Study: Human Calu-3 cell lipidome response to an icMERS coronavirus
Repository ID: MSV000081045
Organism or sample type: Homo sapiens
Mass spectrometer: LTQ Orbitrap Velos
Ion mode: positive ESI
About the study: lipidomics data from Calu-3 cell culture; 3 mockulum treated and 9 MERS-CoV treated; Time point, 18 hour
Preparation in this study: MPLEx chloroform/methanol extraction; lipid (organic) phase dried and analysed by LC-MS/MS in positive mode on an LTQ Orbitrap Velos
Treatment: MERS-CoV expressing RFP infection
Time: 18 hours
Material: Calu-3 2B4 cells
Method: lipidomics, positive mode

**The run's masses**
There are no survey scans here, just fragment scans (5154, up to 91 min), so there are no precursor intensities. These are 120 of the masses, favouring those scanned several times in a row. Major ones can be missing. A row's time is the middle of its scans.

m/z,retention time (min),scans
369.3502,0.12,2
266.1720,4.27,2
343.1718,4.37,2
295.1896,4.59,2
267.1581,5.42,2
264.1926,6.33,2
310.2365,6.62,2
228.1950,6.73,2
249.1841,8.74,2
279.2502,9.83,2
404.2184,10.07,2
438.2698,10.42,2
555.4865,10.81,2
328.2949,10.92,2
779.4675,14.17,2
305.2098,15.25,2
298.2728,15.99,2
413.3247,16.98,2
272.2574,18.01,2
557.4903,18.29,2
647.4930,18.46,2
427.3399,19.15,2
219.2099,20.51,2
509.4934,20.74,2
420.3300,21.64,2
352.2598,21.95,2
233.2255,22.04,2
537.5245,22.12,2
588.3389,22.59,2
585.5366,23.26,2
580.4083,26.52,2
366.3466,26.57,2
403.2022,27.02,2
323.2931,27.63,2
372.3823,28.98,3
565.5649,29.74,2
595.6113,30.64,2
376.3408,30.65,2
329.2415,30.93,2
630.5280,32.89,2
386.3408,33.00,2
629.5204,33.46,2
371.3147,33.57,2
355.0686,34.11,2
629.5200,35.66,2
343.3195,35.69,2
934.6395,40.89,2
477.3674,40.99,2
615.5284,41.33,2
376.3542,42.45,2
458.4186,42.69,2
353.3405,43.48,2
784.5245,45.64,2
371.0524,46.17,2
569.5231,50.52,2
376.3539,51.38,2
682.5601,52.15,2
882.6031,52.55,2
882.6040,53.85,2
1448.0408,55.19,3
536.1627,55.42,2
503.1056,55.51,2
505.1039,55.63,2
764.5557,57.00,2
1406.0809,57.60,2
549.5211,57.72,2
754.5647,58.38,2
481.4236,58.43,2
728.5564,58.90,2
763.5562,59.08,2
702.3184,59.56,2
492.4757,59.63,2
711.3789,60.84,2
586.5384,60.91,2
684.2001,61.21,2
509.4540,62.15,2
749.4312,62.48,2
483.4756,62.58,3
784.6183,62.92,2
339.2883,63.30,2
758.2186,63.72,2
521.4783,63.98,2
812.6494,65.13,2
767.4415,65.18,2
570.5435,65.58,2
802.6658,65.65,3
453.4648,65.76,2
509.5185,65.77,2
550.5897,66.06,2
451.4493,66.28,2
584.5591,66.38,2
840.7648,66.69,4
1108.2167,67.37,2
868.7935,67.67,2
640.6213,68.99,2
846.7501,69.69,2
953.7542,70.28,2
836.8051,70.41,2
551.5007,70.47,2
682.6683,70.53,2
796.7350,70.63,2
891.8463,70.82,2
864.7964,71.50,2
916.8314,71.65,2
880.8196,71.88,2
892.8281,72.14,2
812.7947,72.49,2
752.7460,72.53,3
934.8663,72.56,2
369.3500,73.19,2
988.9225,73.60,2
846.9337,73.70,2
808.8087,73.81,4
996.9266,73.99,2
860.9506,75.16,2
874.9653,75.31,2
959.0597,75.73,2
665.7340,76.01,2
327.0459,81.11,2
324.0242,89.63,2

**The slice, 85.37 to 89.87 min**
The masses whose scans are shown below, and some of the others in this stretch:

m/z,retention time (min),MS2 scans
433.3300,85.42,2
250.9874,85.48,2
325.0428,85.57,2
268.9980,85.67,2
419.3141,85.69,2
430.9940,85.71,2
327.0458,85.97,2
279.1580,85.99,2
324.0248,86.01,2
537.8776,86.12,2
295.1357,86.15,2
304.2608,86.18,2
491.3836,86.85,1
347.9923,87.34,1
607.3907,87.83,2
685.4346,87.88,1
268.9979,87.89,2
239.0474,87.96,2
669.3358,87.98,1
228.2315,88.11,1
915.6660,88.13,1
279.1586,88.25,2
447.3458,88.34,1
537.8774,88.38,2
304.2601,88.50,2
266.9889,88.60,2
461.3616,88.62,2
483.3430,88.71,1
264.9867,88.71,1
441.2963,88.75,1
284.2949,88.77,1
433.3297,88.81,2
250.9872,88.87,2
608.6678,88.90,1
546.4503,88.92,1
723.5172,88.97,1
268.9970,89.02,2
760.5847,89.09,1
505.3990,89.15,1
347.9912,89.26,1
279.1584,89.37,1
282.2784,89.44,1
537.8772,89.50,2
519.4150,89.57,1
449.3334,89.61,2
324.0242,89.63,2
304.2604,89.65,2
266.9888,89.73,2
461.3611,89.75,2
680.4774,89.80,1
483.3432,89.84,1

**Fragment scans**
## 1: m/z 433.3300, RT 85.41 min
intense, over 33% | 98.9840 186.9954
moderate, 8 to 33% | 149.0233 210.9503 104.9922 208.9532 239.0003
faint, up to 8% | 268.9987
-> Ion formula probably C27H45O4+. A better scan would help confirm this. Much of the strong signal is not assigned to this ion.

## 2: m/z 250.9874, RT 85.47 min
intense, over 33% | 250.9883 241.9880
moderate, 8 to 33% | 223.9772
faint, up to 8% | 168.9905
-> Reads as inorganic or metal-containing ion. Estimated probability 0.80.

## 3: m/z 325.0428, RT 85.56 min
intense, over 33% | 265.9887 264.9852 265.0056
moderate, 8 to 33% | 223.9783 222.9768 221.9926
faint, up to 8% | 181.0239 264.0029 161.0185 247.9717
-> Likely calcium adduct ion: CaC16H15NO2S+. Estimated probability 0.63.

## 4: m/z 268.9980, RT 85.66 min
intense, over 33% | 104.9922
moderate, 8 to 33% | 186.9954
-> Likely salt cluster ion: C6H9O6Na4+. Estimated probability 0.97.

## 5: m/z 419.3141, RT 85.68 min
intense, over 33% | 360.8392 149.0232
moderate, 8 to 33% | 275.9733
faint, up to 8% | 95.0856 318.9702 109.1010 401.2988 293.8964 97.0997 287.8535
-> Ion formula probably C26H43O4+. A better scan would help confirm this.

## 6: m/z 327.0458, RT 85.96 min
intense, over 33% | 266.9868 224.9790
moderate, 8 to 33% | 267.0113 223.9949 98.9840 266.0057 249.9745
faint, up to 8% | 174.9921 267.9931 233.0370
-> Ion formula probably C13H15N2O4S2+. A better scan would help confirm this.

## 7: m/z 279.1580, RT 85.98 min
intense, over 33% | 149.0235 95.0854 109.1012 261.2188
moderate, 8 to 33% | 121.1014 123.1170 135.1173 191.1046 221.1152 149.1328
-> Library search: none. Candidate ion formulas, none certain: C16H23O4+ 0.29. Fragments with one fitting formula: 149.1328 C11H17+, 135.1173 C10H15+, 123.1170 C9H15+, 121.1014 C9H13+, 109.1012 C8H13+, 95.0854 C7H11+.

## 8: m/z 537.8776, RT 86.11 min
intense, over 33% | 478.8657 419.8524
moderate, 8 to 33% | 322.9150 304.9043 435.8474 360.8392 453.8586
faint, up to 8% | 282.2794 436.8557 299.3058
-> Reads as inorganic or metal-containing ion. Estimated probability 0.80.

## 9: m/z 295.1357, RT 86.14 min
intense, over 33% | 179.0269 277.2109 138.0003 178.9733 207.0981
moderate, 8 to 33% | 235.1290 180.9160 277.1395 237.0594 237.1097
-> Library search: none. No formula scored well.

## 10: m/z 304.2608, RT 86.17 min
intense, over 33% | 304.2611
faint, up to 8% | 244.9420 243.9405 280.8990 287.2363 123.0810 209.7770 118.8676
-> Ion formula probably C18H35NNaO+. This ion alone may not settle the call.

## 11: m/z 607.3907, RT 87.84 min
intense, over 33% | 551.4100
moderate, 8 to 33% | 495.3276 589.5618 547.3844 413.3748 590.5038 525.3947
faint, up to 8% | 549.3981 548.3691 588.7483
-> Ion formula probably C38H56O4P+. A better scan would help confirm this.

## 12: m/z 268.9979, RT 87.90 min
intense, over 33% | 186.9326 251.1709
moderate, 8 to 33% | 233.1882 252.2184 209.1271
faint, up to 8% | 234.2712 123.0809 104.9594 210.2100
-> Likely salt cluster ion: C6H9O6Na4+. A better scan would help confirm this. Estimated probability 0.95.

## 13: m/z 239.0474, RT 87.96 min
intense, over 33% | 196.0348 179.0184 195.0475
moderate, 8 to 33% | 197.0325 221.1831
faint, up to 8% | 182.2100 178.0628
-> Reads as inorganic or metal-containing ion. A better scan would help confirm this. Estimated probability 0.78.

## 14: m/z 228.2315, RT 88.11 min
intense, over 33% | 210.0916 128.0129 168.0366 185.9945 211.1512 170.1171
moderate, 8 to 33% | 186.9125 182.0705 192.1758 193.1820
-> Ion formula probably C14H30NO+. Much of the strong signal is not assigned to this ion.

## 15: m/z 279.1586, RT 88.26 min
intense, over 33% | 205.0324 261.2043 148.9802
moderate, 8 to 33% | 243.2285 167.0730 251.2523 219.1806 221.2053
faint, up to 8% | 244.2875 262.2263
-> Ion formula probably C16H23O4+. A better scan would help confirm this. Much of the strong signal is not assigned to this ion.

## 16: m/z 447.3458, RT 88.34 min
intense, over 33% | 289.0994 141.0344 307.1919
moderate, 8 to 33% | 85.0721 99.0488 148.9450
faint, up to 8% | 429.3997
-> Ion formula probably C28H47O4+. Much of the strong signal is not assigned to this ion.

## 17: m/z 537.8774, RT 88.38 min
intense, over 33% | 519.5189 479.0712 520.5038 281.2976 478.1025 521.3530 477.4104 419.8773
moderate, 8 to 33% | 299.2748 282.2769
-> Reads as inorganic or metal-containing ion. A better scan would help confirm this. Estimated probability 0.78.

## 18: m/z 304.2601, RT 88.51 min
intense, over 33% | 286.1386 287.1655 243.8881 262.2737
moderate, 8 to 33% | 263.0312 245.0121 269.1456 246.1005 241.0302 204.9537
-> Ion formula probably C18H35NNaO+. This ion alone may not settle the call. Much of the strong signal is not assigned to this ion.

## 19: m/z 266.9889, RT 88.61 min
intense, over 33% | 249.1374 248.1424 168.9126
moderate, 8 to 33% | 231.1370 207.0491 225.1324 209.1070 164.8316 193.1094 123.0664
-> Reads as inorganic or metal-containing ion. A better scan would help confirm this. Estimated probability 0.78.

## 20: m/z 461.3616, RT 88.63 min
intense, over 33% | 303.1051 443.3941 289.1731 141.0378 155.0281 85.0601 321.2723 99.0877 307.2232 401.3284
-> Ion formula probably C29H49O4+. A better scan would help confirm this. Much of the strong signal is not assigned to this ion.

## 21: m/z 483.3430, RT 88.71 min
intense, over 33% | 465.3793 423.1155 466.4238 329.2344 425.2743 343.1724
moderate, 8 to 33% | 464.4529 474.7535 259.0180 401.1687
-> Ion formula probably C29H48NaO4+. This ion alone may not settle the call.

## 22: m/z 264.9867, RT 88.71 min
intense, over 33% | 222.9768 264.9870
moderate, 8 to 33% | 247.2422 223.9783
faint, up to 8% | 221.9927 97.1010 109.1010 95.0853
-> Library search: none. No formula scored well. Neutral losses: C2H2O to 222.9768.

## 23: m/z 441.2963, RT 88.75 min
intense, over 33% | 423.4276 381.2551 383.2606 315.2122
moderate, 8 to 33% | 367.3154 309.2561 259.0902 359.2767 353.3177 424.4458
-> Ion formula probably C28H41O4+. A better scan would help confirm this. Much of the strong signal is not assigned to this ion.

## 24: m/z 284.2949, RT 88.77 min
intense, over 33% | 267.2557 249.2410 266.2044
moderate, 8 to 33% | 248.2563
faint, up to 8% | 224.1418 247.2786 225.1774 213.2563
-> Ion formula probably C18H38NO+. A better scan would help confirm this. Much of the strong signal is not assigned to this ion.

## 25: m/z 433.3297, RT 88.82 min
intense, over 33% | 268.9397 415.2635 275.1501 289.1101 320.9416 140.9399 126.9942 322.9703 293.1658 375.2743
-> Ion formula probably C27H45O4+. A better scan would help confirm this. Much of the strong signal is not assigned to this ion.

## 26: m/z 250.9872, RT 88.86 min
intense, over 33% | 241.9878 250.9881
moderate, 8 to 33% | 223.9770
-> Reads as inorganic or metal-containing ion. Estimated probability 0.80.

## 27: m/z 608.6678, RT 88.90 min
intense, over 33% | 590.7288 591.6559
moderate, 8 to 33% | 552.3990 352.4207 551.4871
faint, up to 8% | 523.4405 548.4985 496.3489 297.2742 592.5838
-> Reads as inorganic or metal-containing ion. Estimated probability 0.80.

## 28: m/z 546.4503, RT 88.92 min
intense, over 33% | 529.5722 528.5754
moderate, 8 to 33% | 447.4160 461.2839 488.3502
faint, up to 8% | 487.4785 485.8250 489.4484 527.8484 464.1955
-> Ion formula probably C34H60NO4+. A better scan would help confirm this. Much of the strong signal is not assigned to this ion.

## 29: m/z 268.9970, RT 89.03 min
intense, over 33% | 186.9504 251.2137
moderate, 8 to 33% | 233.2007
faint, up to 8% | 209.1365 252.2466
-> Likely salt cluster ion: C6H9O6Na4+. A better scan would help confirm this. Estimated probability 0.95.

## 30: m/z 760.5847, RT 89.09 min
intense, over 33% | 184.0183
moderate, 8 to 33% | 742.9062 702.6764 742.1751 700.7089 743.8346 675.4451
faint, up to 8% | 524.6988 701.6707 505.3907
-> Ion formula probably C42H83NO8P+. A better scan would help confirm this. Much of the strong signal is not assigned to this ion.

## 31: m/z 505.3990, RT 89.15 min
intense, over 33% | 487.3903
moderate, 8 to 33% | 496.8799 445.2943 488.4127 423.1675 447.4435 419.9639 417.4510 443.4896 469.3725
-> Ion formula probably C30H53N2O4+.

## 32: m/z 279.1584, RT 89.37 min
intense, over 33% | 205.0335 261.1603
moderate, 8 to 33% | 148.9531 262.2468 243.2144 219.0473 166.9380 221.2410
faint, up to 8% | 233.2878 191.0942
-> Ion formula C16H23O4+; adduct and structure open. A better scan would help confirm this. Much of the strong signal is not assigned to this ion.

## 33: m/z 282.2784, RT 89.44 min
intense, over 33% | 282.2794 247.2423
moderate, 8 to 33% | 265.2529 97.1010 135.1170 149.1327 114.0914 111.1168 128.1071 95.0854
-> Tentatively the lipid FA 18:1 amide (C18H35NO, [M+H]+). Estimated probability 0.61.
Annotated peaks:
  95.0854 C7H11+ loss of C11H25NO
  97.1010 C7H13+ loss of C11H23NO
  111.1168 C8H15+ loss of C10H21NO
  114.0914 C6H12NO+ loss of C12H24
  128.1071 C7H14NO+ loss of C11H22
  135.1170 C10H15+
  149.1327 C11H17+
  247.2423 C18H31+ loss of H2O + NH3
  265.2529 C18H33O+ loss of NH3
  282.2794 C18H36NO+ (precursor)

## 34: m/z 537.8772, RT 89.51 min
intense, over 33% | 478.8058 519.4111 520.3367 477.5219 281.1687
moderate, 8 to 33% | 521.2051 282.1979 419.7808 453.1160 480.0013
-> Reads as inorganic or metal-containing ion. A better scan would help confirm this. Estimated probability 0.78.

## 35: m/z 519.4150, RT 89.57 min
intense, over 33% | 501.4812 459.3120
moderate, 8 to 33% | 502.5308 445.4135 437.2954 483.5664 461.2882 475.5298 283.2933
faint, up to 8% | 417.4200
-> Ion formula probably C31H55N2O4+. A better scan would help confirm this. Much of the strong signal is not assigned to this ion.

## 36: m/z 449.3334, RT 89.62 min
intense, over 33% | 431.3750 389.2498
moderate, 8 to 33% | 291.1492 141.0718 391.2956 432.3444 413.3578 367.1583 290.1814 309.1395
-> Ion formula probably C26H45N2O4+. A better scan would help confirm this. Much of the strong signal is not assigned to this ion.

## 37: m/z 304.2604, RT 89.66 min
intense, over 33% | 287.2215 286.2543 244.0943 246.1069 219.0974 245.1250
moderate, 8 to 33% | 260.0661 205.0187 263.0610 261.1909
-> Ion formula probably C18H35NNaO+. This ion alone may not settle the call. Much of the strong signal is not assigned to this ion.

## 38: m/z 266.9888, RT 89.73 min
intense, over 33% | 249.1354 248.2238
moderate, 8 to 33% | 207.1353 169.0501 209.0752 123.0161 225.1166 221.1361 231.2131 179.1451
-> Reads as inorganic or metal-containing ion. A better scan would help confirm this. Estimated probability 0.78.

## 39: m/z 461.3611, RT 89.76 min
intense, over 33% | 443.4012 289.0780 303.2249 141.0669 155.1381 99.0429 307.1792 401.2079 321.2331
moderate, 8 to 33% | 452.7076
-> Ion formula probably C29H49O4+. A better scan would help confirm this. Much of the strong signal is not assigned to this ion.

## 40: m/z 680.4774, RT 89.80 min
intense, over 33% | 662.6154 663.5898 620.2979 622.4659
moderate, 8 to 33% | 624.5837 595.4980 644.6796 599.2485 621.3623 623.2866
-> Ion formula probably C42H67NO4P+. This ion alone may not settle the call. Much of the strong signal is not assigned to this ion.

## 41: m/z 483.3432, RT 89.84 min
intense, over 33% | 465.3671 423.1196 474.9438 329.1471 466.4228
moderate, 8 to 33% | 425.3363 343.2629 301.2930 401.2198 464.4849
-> Ion formula probably C29H48NaO4+. A better scan would help confirm this.

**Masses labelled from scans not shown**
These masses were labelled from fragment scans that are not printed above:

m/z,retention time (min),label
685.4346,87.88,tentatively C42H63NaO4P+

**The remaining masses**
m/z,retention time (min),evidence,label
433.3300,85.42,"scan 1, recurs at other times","tentatively C27H45O4+ (the spectrum may be mixed) (perhaps background, or a peak's tail)"
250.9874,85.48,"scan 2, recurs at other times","probably an inorganic or metal-containing ion (perhaps background, or a peak's tail)"
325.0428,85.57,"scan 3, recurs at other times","probably a calcium adduct ion (perhaps background, or a peak's tail)"
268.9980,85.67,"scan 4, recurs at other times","probably a salt cluster ion (perhaps background, or a peak's tail)"
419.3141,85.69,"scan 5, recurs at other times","tentatively C26H43O4+ (perhaps background, or a peak's tail)"
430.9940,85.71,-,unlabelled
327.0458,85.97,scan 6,tentatively C13H15N2O4S2+
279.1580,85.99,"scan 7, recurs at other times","unlabelled (perhaps background, or a peak's tail)"
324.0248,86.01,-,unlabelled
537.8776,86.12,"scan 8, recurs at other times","probably an inorganic or metal-containing ion (perhaps background, or a peak's tail)"
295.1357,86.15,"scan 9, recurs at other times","unlabelled (perhaps background, or a peak's tail)"
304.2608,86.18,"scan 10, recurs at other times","tentatively C18H35NNaO+ (perhaps background, or a peak's tail)"
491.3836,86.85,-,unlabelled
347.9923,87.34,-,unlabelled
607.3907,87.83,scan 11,tentatively C38H56O4P+
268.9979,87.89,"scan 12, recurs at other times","probably a salt cluster ion (perhaps background, or a peak's tail)"
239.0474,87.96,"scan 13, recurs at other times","probably an inorganic or metal-containing ion (perhaps background, or a peak's tail)"
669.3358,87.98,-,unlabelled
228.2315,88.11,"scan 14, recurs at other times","tentatively C14H30NO+ (the spectrum may be mixed) (perhaps background, or a peak's tail)"
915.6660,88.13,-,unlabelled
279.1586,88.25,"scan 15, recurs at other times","tentatively C16H23O4+ (the spectrum may be mixed) (perhaps background, or a peak's tail)"
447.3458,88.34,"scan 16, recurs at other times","tentatively C28H47O4+ (the spectrum may be mixed) (perhaps background, or a peak's tail)"
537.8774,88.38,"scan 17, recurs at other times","probably an inorganic or metal-containing ion (perhaps background, or a peak's tail)"
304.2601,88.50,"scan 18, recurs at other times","tentatively C18H35NNaO+ (the spectrum may be mixed) (perhaps background, or a peak's tail)"
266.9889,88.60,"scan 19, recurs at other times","probably an inorganic or metal-containing ion (perhaps background, or a peak's tail)"
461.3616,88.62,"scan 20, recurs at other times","tentatively C29H49O4+ (the spectrum may be mixed) (perhaps background, or a peak's tail)"
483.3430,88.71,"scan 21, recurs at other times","tentatively C29H48NaO4+ (perhaps background, or a peak's tail)"
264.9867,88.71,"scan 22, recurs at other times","unlabelled (perhaps background, or a peak's tail)"
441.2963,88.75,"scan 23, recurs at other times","tentatively C28H41O4+ (the spectrum may be mixed) (perhaps background, or a peak's tail)"
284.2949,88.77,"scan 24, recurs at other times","tentatively C18H38NO+ (the spectrum may be mixed) (perhaps background, or a peak's tail)"
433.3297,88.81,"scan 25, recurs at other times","tentatively C27H45O4+ (the spectrum may be mixed) (perhaps background, or a peak's tail)"
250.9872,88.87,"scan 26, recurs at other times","probably an inorganic or metal-containing ion (perhaps background, or a peak's tail)"
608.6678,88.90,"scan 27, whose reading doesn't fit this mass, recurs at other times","unlabelled (perhaps background, or a peak's tail)"
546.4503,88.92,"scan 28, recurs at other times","tentatively C34H60NO4+ (the spectrum may be mixed) (perhaps background, or a peak's tail)"
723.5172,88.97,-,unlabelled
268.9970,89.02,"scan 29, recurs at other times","probably a salt cluster ion (perhaps background, or a peak's tail)"
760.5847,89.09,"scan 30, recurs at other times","tentatively C42H83NO8P+ (the spectrum may be mixed) (perhaps background, or a peak's tail)"
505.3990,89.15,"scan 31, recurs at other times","tentatively C30H53N2O4+ (perhaps background, or a peak's tail)"
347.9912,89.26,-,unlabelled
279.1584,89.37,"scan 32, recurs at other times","probably C16H23O4+ (the spectrum may be mixed) (perhaps background, or a peak's tail)"
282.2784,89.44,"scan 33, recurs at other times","tentatively FA 18:1 amide, C18H35NO [M+H]+, usually a lab contaminant (perhaps background, or a peak's tail)"
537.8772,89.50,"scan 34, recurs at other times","probably an inorganic or metal-containing ion (perhaps background, or a peak's tail)"
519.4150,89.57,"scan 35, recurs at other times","tentatively C31H55N2O4+ (the spectrum may be mixed) (perhaps background, or a peak's tail)"
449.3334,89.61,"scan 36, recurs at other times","tentatively C26H45N2O4+ (the spectrum may be mixed) (perhaps background, or a peak's tail)"
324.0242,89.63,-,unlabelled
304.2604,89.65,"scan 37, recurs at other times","tentatively C18H35NNaO+ (the spectrum may be mixed) (perhaps background, or a peak's tail)"
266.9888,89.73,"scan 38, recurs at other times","probably an inorganic or metal-containing ion (perhaps background, or a peak's tail)"
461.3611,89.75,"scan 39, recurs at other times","tentatively C29H49O4+ (the spectrum may be mixed) (perhaps background, or a peak's tail)"
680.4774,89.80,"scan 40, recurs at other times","tentatively C42H67NO4P+ (the spectrum may be mixed) (perhaps background, or a peak's tail)"
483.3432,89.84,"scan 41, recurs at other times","tentatively C29H48NaO4+ (perhaps background, or a peak's tail)"